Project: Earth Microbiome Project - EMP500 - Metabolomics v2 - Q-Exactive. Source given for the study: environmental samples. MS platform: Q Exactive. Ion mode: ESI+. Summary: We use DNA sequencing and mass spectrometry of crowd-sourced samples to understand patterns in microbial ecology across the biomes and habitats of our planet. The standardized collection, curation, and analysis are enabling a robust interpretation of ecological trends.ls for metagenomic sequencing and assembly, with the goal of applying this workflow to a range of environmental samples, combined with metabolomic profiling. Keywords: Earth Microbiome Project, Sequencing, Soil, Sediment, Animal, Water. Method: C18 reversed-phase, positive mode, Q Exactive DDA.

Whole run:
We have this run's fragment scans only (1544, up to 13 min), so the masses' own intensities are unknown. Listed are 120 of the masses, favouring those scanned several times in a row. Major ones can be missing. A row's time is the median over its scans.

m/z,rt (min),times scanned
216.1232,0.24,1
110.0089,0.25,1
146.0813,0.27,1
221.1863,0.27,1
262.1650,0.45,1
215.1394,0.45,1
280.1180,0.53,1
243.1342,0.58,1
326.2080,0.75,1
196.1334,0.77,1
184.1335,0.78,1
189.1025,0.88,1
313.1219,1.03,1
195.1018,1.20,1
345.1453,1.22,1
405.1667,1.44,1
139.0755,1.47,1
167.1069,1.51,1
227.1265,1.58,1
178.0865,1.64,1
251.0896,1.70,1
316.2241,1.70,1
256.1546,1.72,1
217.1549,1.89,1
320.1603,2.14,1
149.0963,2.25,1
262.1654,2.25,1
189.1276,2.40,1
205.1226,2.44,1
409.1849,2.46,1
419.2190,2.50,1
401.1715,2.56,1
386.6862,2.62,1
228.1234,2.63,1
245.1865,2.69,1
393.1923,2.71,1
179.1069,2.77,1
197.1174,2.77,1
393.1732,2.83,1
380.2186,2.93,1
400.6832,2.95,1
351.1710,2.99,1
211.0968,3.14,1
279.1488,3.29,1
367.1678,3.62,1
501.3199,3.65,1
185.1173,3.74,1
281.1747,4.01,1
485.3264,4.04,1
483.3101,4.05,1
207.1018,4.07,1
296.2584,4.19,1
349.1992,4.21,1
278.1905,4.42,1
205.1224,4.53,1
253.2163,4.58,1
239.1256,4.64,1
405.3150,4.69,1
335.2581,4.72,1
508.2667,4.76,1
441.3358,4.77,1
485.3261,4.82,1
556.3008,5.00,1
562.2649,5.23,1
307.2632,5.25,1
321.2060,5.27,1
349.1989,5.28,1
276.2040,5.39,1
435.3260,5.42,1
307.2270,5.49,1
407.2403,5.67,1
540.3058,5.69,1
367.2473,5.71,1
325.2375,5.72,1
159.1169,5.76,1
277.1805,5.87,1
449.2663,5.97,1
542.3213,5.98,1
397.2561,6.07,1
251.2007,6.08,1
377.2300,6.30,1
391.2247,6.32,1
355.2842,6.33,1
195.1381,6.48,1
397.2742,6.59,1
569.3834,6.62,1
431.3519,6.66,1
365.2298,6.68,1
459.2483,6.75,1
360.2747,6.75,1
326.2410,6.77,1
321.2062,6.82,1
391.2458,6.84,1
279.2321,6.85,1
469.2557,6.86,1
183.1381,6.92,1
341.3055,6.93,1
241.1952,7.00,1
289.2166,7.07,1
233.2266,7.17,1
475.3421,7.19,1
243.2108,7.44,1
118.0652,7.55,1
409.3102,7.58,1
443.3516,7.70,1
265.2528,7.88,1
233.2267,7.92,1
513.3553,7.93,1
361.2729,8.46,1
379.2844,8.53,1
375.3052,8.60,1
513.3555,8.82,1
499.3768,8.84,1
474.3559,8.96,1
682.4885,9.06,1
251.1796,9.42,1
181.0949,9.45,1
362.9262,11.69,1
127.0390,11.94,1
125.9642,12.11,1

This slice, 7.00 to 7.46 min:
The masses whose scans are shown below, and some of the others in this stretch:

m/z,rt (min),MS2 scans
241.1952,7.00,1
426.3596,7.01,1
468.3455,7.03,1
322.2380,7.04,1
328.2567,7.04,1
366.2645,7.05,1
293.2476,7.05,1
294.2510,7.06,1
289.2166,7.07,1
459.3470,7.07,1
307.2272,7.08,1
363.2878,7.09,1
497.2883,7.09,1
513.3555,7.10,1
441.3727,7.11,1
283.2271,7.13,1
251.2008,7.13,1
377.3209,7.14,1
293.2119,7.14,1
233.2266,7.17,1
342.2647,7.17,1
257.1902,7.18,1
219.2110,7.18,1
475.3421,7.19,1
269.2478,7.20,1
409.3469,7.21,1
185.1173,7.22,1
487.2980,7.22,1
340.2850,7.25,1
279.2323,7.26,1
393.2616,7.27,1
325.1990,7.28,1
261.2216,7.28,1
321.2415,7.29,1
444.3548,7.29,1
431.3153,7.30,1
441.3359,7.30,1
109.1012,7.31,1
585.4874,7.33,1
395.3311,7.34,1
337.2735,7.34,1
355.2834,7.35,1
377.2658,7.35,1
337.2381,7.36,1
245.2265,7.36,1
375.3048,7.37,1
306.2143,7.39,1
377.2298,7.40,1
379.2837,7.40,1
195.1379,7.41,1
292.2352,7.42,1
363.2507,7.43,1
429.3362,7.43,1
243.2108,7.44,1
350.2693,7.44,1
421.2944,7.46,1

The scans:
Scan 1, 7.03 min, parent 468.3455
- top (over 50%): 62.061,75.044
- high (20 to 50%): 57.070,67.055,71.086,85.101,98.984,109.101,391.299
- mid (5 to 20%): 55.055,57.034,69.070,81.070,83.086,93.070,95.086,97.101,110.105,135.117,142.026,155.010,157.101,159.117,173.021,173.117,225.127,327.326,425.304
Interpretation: Tentatively the lipid LPE O-18:0 (C23H50NO6P, [M+H]+). A better scan would help confirm this. Confidence 0.60.
Peaks: 55.055 C4H7+ | 57.034 C3H5O+ | 57.070 C4H9+ | 62.061 C2H8NO+ | 67.055 C5H7+ | 69.070 C5H9+ | 71.086 C5H11+ | 75.044 C3H7O2+ | 81.070 C6H9+ | 83.086 C6H11+ | 85.101 C6H13+ | 93.070 C7H9+ | 95.086 C7H11+ | 97.101 C7H13+ | 98.984 H4O4P+ | 109.101 C8H13+ | 142.026 C2H9NO4P+ | 155.010 C3H8O5P+ | 157.101 C12H13+ | 159.117 C12H15+ | 173.021 C3H10O6P+ | 173.117 C9H17O3+ | 327.326 C21H43O2+ | 425.304 C21H46O6P+ (C2H5N lost)

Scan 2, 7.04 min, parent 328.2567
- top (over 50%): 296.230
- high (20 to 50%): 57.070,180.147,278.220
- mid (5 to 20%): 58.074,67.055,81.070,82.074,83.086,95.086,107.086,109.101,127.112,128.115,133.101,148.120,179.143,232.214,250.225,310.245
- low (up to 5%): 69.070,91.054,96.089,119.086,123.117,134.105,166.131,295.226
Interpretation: Mass differences fit H2O to 310.245, CH4O to 296.230. Small ions: 127.112 C8H15O+, 109.101 C8H13+, 107.086 C8H11+, 95.086 C7H11+, 83.086 C6H11+, 81.070 C6H9+, 67.055 C5H7+, 57.070 C4H9+. No confident formula. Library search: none.

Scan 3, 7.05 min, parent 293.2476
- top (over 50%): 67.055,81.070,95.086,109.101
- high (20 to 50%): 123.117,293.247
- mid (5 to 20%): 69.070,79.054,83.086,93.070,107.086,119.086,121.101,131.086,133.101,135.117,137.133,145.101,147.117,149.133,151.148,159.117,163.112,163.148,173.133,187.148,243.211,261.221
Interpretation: Tentatively the lipid FA 18:3 methyl ester (C19H32O2, [M+H]+). Confidence 0.59.
Peaks: 67.055 C5H7+ | 69.070 C5H9+ | 79.054 C6H7+ | 81.070 C6H9+ | 83.086 C6H11+ | 93.070 C7H9+ | 95.086 C7H11+ | 107.086 C8H11+ | 109.101 C8H13+ | 119.086 C9H11+ | 123.117 C9H15+ | 131.086 C10H11+ | 137.133 C10H17+ | 145.101 C11H13+ | 149.133 C11H17+ | 151.148 C11H19+ | 159.117 C12H15+ | 163.112 C11H15O+ | 163.148 C12H19+ | 243.211 C18H27+ | 261.221 C18H29O+ (CH4O lost) | 293.247 precursor

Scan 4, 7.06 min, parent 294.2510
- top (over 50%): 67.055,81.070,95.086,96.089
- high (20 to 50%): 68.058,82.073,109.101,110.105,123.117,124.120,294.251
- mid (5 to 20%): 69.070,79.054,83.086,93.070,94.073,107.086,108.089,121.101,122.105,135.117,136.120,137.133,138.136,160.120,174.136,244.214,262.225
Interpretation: Tentatively the lipid FA 18:3 methyl ester (C19H32O2, [M+H]+). What was isolated is the M+1 isotope of that ion. Confidence 0.51.

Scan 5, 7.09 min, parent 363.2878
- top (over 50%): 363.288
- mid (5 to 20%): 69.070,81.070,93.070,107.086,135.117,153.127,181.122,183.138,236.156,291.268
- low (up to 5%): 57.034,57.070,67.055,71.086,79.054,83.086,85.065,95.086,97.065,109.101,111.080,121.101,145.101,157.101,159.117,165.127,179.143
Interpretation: Tentative composition C21H40NaO3+. This ion alone may not settle the call. Confidence 0.55.
Peaks: 57.034 C3H5O+ | 57.070 C4H9+ | 67.055 C5H7+ | 69.070 C5H9+ | 71.086 C5H11+ | 79.054 C6H7+ | 81.070 C6H9+ | 83.086 C6H11+ | 85.065 C5H9O+ | 93.070 C7H9+ | 95.086 C7H11+ | 97.065 C6H9O+ | 107.086 C8H11+ | 109.101 C8H13+ | 111.080 C7H11O+ | 145.101 C11H13+ | 153.127 C10H17O+ | 159.117 C12H15+ | 165.127 C11H17O+ | 179.143 C12H19O+ | 181.122 C11H17O2+ | 183.138 C11H19O2+ | 291.268 C20H35O+ | 363.288 precursor

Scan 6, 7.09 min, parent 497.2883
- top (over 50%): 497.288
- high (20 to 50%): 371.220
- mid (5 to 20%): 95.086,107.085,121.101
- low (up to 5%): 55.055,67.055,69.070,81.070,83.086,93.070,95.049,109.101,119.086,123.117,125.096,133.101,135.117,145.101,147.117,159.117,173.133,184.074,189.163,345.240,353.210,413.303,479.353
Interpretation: Tentative composition C28H42NaO6+. This ion alone may not settle the call. Confidence 0.63.
Peaks: 55.055 C4H7+ | 67.055 C5H7+ | 69.070 C5H9+ | 81.070 C6H9+ | 83.086 C6H11+ | 93.070 C7H9+ | 95.049 C6H7O+ | 95.086 C7H11+ | 107.085 C8H11+ | 109.101 C8H13+ | 119.086 C9H11+ | 123.117 C9H15+ | 125.096 C8H13O+ | 145.101 C11H13+ | 159.117 C12H15+ | 173.133 C13H17+ | 189.163 C14H21+ | 345.240 C20H34NaO3+ | 353.210 C21H30NaO3+ | 371.220 C21H32NaO4+ | 413.303 C25H42NaO3+ (C3O3 lost) | 497.288 precursor

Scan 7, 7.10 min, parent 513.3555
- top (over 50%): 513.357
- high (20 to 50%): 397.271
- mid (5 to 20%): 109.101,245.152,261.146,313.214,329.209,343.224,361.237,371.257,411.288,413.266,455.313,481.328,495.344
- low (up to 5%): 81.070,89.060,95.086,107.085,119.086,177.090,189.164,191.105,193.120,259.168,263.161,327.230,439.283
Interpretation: Tentative composition C30H50NaO5+. Confidence 0.62.
Peaks: 81.070 C6H9+ | 95.086 C7H11+ | 107.085 C8H11+ | 109.101 C8H13+ | 119.086 C9H11+ | 177.090 C9H14NaO2+ | 189.164 C14H21+ | 191.105 C10H16NaO2+ | 193.120 C10H18NaO2+ | 245.152 C14H22NaO2+ | 259.168 C15H24NaO2+ | 261.146 C14H22NaO3+ | 263.161 C14H24NaO3+ | 313.214 C19H30NaO2+ | 327.230 C20H32NaO2+ | 329.209 C19H30NaO3+ | 343.224 C20H32NaO3+ | 361.237 C22H33O4+ | 371.257 C24H35O3+ | 397.271 C24H38NaO3+ | 411.288 C25H40NaO3+ | 413.266 C24H38NaO4+ | 439.283 C26H40NaO4+ (C4H10O lost) | 455.313 C27H44NaO4+ (C3H6O lost) | 481.328 C29H46NaO4+ (CH4O lost) | 495.344 C30H48NaO4+ (H2O lost) | 513.357 precursor

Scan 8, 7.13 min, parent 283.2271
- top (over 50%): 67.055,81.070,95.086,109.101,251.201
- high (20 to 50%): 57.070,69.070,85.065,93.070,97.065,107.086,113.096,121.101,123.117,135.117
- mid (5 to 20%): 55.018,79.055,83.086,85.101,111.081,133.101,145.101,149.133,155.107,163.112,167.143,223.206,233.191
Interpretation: Tentatively the lipid FA 16:2;O methyl ester (C17H30O3, [M+H]+). Confidence 0.50.
Peaks: 55.018 C3H3O+ | 57.070 C4H9+ | 67.055 C5H7+ | 69.070 C5H9+ | 79.055 C6H7+ | 81.070 C6H9+ | 83.086 C6H11+ | 85.065 C5H9O+ | 85.101 C6H13+ | 93.070 C7H9+ | 95.086 C7H11+ | 97.065 C6H9O+ | 107.086 C8H11+ | 109.101 C8H13+ | 111.081 C7H11O+ | 113.096 C7H13O+ | 123.117 C9H15+ | 145.101 C11H13+ | 149.133 C11H17+ | 155.107 C9H15O2+ | 167.143 C11H19O+ | 223.206 C15H27O+ (C2H4O2 lost) | 233.191 C16H25O+ | 251.201 C16H27O2+ (CH4O lost)

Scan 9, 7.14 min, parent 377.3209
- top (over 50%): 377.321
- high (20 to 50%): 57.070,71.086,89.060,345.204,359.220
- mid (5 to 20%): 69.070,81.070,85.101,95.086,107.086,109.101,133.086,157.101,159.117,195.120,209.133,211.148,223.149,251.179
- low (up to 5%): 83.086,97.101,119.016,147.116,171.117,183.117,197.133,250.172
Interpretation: Tentative composition C28H41+. Confidence 0.88. Class: Steroids and steroid derivatives. A better scan would help confirm this.
Peaks: 57.070 C4H9+ | 69.070 C5H9+ | 71.086 C5H11+ | 81.070 C6H9+ | 83.086 C6H11+ | 85.101 C6H13+ | 95.086 C7H11+ | 97.101 C7H13+ | 107.086 C8H11+ | 109.101 C8H13+ | 157.101 C12H13+ | 159.117 C12H15+ | 171.117 C13H15+ | 183.117 C14H15+ | 197.133 C15H17+ | 209.133 C16H17+ | 211.148 C16H19+ | 223.149 C17H19+ | 250.172 C19H22+• | 251.179 C19H23+ | 377.321 precursor

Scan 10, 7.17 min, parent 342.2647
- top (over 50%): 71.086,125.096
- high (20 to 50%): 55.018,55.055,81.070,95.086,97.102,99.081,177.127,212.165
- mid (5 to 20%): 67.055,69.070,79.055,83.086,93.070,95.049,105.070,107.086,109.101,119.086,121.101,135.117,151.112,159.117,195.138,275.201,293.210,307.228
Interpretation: Mass differences fit H2O + NH3 to 307.228. Formula candidates: C19H36NO4+, score 0.73. If C19H36NO4+: fragments: 293.210 C18H29O3+, 275.201 C18H27O2+, 212.165 C12H22NO2+, 195.138 C12H19O2+, 177.127 C12H17O+, 159.117 C12H15+, 151.112 C10H15O+, 125.096 C8H13O+, 119.086 C9H11+, 109.101 C8H13+, 107.086 C8H11+, 105.070 C8H9+, 99.081 C6H11O+, 97.102 C7H13+, 95.086 C7H11+, 95.049 C6H7O+, 93.070 C7H9+, 83.086 C6H11+, 81.070 C6H9+, 79.055 C6H7+, 71.086 C5H11+, 69.070 C5H9+, 67.055 C5H7+, 55.055 C4H7+, 55.018 C3H3O+. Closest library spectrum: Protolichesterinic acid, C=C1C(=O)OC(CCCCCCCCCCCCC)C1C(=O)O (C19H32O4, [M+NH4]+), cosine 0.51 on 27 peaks; too weak to name it.

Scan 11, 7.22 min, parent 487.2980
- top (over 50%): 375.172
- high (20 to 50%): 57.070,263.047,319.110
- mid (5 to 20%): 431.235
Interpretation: [M+H]+ of C29H43O4P; best candidate, uncertain: CC(C)(C)c1cc2c(c(C(C)(C)C)c1)OP(=O)(O)Oc1c(cc(C(C)(C)C)cc1C(C)(C)C)C2. Confidence 0.53. Class: Organic phosphoric acids and derivatives.
Peaks: 57.070 C4H9+ | 263.047 C13H12O4P+ | 319.110 C17H20O4P+ | 375.172 C21H28O4P+ | 431.235 C25H36O4P+ (C4H8 lost)
Structure candidates for C29H43O4P [M+H]+, most likely first: CC(C)(C)c1cc2c(c(C(C)(C)C)c1)OP(=O)(O)Oc1c(cc(C(C)(C)C)cc1C(C)(C)C)C2 (53%) | CC(C)(C)c1ccc2c(C(C)(C)C)c1Cc1c(C(C)(C)C)ccc(c1C(C)(C)C)OP(=O)(O)O2 (4%) | COP1(=O)Oc2c(cc(C(C)(C)C)cc2C(C)(C)C)-c2cc(C(C)(C)C)cc(C(C)(C)C)c2O1 (4%) | CC(C)(C)c1cc2c(c(C(C)(C)C)c1)Cc1c(cc(C(C)(C)C)cc1C(C)(C)C)OP(=O)(O)O2 (4%) | not listed (35%)

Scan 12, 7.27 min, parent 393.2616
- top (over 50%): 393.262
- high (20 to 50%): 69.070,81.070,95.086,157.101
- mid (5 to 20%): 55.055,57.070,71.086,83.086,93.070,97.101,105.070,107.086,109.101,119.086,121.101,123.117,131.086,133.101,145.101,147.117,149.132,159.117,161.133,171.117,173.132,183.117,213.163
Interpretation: Tentative composition C21H38NaO5+. This ion alone may not settle the call. Confidence 0.90.
Peaks: 55.055 C4H7+ | 57.070 C4H9+ | 69.070 C5H9+ | 71.086 C5H11+ | 81.070 C6H9+ | 83.086 C6H11+ | 93.070 C7H9+ | 95.086 C7H11+ | 97.101 C7H13+ | 105.070 C8H9+ | 107.086 C8H11+ | 109.101 C8H13+ | 119.086 C9H11+ | 123.117 C9H15+ | 131.086 C10H11+ | 145.101 C11H13+ | 149.132 C11H17+ | 157.101 C12H13+ | 159.117 C12H15+ | 161.133 C12H17+ | 171.117 C13H15+ | 173.132 C13H17+ | 183.117 C14H15+ | 213.163 C16H21+ | 393.262 precursor

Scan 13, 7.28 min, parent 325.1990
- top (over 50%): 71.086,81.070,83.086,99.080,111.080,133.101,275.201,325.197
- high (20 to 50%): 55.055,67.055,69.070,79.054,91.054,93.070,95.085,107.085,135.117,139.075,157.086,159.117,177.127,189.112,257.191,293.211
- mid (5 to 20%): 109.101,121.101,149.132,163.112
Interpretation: Small ions: 163.112 C11H15O+, 159.117 C12H15+, 157.086 C8H13O3+, 149.132 C11H17+, 111.080 C7H11O+, 109.101 C8H13+, 107.085 C8H11+, 99.080 C6H11O+, 95.085 C7H11+, 93.070 C7H9+, 91.054 C7H7+, 83.086 C6H11+, 81.070 C6H9+, 79.054 C6H7+, 71.086 C5H11+, 69.070 C5H9+, 67.055 C5H7+, 55.055 C4H7+. Possible markers: 91.054 (benzyl or tropylium). Formula candidates: C16H30NaO5+, score 0.09. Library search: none.

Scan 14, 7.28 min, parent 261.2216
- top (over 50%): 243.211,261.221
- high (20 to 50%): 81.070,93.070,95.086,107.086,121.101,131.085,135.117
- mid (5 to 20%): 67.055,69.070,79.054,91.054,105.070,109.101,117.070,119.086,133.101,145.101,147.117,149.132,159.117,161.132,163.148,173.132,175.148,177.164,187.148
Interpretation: Tentatively the lipid FA 18:3 (C18H30O2, [M+H-H2O]+). Confidence 0.54.
Peaks: 67.055 C5H7+ | 69.070 C5H9+ | 79.054 C6H7+ | 81.070 C6H9+ | 91.054 C7H7+ | 93.070 C7H9+ | 95.086 C7H11+ | 105.070 C8H9+ | 107.086 C8H11+ | 109.101 C8H13+ | 117.070 C9H9+ | 119.086 C9H11+ | 131.085 C10H11+ | 145.101 C11H13+ | 149.132 C11H17+ | 159.117 C12H15+ | 161.132 C12H17+ | 163.148 C12H19+ (C6H10O lost) | 173.132 C13H17+ (C5H12O lost) | 175.148 C13H19+ (C5H10O lost) | 177.164 C13H21+ (C5H8O lost) | 187.148 C14H19+ (C4H10O lost) | 243.211 C18H27+ (H2O lost) | 261.221 precursor

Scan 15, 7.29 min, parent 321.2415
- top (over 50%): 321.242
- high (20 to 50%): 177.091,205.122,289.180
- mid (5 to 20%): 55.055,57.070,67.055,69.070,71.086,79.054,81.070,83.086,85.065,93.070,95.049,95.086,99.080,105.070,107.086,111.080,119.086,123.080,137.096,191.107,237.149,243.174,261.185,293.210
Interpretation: Mass differences fit C2H4 to 293.210. Small ions: 137.096 C9H13O+, 123.080 C8H11O+, 119.086 C9H11+, 111.080 C7H11O+, 107.086 C8H11+, 105.070 C8H9+, 99.080 C6H11O+, 95.086 C7H11+, 95.049 C6H7O+, 93.070 C7H9+, 85.065 C5H9O+, 83.086 C6H11+, 81.070 C6H9+, 79.054 C6H7+, 71.086 C5H11+, 69.070 C5H9+, 67.055 C5H7+, 57.070 C4H9+, 55.055 C4H7+. No confident formula. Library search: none.

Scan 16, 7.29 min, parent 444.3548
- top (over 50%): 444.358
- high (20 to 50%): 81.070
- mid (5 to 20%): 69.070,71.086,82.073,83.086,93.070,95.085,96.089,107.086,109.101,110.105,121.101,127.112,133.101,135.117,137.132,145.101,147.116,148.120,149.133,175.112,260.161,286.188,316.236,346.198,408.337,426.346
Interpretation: Small ions: 149.133 C11H17+, 145.101 C11H13+, 137.132 C10H17+, 127.112 C8H15O+, 109.101 C8H13+, 107.086 C8H11+, 95.085 C7H11+, 93.070 C7H9+, 83.086 C6H11+, 81.070 C6H9+, 71.086 C5H11+, 69.070 C5H9+. No confident formula. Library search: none.

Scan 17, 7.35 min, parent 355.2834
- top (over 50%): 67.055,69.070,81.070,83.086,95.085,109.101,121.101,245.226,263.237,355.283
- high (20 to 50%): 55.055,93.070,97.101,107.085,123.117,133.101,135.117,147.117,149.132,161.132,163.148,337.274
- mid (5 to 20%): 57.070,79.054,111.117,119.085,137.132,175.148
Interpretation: Likely formula C21H38O4 ([M+H]+, ion C21H39O4+). Confidence 0.97.
Peaks: 55.055 C4H7+ | 57.070 C4H9+ | 67.055 C5H7+ | 69.070 C5H9+ | 79.054 C6H7+ | 81.070 C6H9+ | 83.086 C6H11+ | 93.070 C7H9+ | 95.085 C7H11+ | 97.101 C7H13+ | 107.085 C8H11+ | 109.101 C8H13+ | 111.117 C8H15+ | 119.085 C9H11+ | 123.117 C9H15+ | 137.132 C10H17+ | 149.132 C11H17+ | 161.132 C12H17+ | 163.148 C12H19+ | 175.148 C13H19+ | 245.226 C18H29+ | 263.237 C18H31O+ (C3H8O3 lost) | 337.274 C21H37O3+ (H2O lost) | 355.283 precursor

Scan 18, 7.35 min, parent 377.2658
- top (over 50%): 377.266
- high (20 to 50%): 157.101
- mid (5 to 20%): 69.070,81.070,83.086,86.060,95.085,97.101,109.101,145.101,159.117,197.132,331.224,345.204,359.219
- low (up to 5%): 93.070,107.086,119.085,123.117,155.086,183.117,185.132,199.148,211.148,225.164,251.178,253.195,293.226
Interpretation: Appears at about the same time as scan 17, and the two masses fit one molecule, C21H38O4, as [M+H]+ there and [M+Na]+ here. From this scan alone: Mass differences fit C2H6O to 331.224. Small ions: 159.117 C12H15+, 157.101 C12H13+, 155.086 C12H11+, 145.101 C11H13+, 123.117 C9H15+, 119.085 C9H11+, 109.101 C8H13+, 107.086 C8H11+, 97.101 C7H13+, 95.085 C7H11+, 93.070 C7H9+, 86.060 C4H8NO+, 83.086 C6H11+, 81.070 C6H9+, 69.070 C5H9+. No confident formula. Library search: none.

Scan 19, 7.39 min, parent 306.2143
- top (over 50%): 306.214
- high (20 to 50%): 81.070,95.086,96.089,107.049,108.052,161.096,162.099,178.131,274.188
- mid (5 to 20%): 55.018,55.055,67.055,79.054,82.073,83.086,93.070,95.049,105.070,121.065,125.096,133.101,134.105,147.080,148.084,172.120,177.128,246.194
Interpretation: Tentative composition C19H29O3+. What was isolated is the M+1 isotope of that ion. Confidence 0.64.

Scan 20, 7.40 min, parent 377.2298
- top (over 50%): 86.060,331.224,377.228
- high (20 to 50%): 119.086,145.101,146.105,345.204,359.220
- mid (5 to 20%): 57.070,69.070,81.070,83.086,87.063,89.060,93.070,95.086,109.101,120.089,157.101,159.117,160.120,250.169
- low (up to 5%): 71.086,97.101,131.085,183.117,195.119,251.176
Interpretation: Likely formula C20H34O5 ([M+Na]+, ion C20H34NaO5+). Confidence 0.77.
Peaks: 57.070 C4H9+ | 69.070 C5H9+ | 71.086 C5H11+ | 81.070 C6H9+ | 83.086 C6H11+ | 93.070 C7H9+ | 95.086 C7H11+ | 97.101 C7H13+ | 109.101 C8H13+ | 119.086 C9H11+ | 131.085 C10H11+ | 145.101 C11H13+ | 157.101 C12H13+ | 159.117 C12H15+ | 183.117 C14H15+ | 331.224 C19H32NaO3+ (CH2O2 lost) | 345.204 C19H30NaO4+ (CH4O lost) | 359.220 C20H32NaO4+ (H2O lost) | 377.228 precursor

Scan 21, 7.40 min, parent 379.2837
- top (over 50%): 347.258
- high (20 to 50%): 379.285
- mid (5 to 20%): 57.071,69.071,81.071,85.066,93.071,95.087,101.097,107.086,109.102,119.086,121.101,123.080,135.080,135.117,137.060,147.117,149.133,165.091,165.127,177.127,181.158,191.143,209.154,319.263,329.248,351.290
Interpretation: Likely formula C23H38O4 ([M+H]+, ion C23H39O4+). Confidence 0.83.
Peaks: 107.086 C8H11+ | 119.086 C9H11+ | 123.080 C8H11O+ | 135.080 C9H11O+ | 137.060 C8H9O2+ | 149.133 C11H17+ | 165.091 C10H13O2+ | 165.127 C11H17O+ | 177.127 C12H17O+ | 181.158 C12H21O+ | 191.143 C13H19O+ | 209.154 C13H21O2+ | 319.263 C21H35O2+ (C2H4O2 lost) | 329.248 C22H33O2+ | 347.258 C22H35O3+ (CH4O lost) | 351.290 C22H39O3+ (CO lost) | 379.285 precursor

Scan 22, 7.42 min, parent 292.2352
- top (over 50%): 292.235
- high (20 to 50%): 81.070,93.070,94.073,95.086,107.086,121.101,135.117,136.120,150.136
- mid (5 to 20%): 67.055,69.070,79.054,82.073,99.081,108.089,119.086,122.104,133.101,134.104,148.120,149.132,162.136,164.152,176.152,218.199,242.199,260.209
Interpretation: Composition C19H31O2+; not identified further. What was isolated is the M+1 isotope of that ion. Confidence 0.98.

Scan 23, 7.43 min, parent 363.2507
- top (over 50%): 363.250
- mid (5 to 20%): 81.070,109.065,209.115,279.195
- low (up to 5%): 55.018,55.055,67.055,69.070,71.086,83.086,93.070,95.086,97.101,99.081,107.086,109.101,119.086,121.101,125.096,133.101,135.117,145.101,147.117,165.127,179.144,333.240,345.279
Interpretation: Tentative composition C20H36NaO4+. Confidence 0.53.
Peaks: 55.018 C3H3O+ | 55.055 C4H7+ | 67.055 C5H7+ | 69.070 C5H9+ | 71.086 C5H11+ | 81.070 C6H9+ | 83.086 C6H11+ | 93.070 C7H9+ | 95.086 C7H11+ | 97.101 C7H13+ | 99.081 C6H11O+ | 107.086 C8H11+ | 109.065 C7H9O+ | 109.101 C8H13+ | 119.086 C9H11+ | 125.096 C8H13O+ | 145.101 C11H13+ | 165.127 C11H17O+ | 179.144 C12H19O+ | 209.115 C10H18NaO3+ | 279.195 C17H27O3+ | 333.240 C19H34NaO3+ (CH2O lost) | 363.250 precursor

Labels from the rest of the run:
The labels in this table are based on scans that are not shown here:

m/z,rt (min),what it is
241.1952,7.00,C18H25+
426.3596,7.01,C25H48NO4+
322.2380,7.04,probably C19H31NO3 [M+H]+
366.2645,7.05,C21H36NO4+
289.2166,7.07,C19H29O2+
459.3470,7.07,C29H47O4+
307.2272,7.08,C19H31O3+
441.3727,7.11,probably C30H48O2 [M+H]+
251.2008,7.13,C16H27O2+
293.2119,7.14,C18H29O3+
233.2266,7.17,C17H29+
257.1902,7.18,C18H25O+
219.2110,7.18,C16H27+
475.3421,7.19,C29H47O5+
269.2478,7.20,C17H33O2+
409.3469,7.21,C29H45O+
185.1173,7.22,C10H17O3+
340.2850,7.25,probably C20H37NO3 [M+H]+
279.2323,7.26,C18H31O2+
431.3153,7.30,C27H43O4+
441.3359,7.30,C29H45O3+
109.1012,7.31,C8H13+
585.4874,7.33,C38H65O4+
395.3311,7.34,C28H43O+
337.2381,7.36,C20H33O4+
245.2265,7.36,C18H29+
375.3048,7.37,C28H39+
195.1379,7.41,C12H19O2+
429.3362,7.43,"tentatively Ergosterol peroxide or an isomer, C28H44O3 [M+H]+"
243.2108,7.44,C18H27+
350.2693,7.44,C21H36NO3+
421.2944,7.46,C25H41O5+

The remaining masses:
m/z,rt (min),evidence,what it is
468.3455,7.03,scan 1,"tentatively LPE O-18:0, C23H50NO6P [M+H]+"
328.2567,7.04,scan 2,unknown
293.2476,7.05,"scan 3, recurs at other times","tentatively FA 18:3 methyl ester, C19H32O2 [M+H]+ (perhaps background, or a peak's tail)"
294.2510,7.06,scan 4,perhaps an isotope peak of C19H33O2+
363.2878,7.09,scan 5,tentatively C21H40NaO3+
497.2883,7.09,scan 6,tentatively C28H42NaO6+
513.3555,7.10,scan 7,tentatively C30H50NaO5+
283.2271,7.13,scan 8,"tentatively FA 16:2;O methyl ester, C17H30O3 [M+H]+"
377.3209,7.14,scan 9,tentatively C28H41+
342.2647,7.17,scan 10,unknown
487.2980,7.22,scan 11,"tentatively CC(C)(C)c1cc2c(c(C(C)(C)C)c1)OP(=O)(O)Oc1c(cc(C(C)(C)C)cc1C(C)(C)C)C2, C29H43O4P [M+H]+, usually a lab contaminant"
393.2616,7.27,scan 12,tentatively C21H38NaO5+
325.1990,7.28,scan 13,unknown
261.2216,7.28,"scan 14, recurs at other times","tentatively FA 18:3, C18H30O2 [M+H-H2O]+ (perhaps background, or a peak's tail)"
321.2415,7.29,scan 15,unknown
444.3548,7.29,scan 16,unknown
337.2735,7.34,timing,probably [M+H-H2O]+ of the molecule that gives 355.2834 (C21H38O4)
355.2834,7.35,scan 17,probably C21H38O4 [M+H]+
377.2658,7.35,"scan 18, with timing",probably [M+Na]+ of the molecule that gives 355.2834 (C21H38O4)
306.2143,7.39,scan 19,perhaps an isotope peak of C19H29O3+
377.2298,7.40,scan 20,probably C20H34O5 [M+Na]+
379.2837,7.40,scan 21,probably C23H38O4 [M+H]+
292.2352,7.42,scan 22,perhaps an isotope peak of C19H31O2+
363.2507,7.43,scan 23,tentatively C20H36NaO4+

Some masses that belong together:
- At 7.35 min, 3 masses probably come from one molecule, C21H38O4: 355.2834 [M+H]+, 377.2658 [M+Na]+ and 337.2735 [M+H-H2O]+.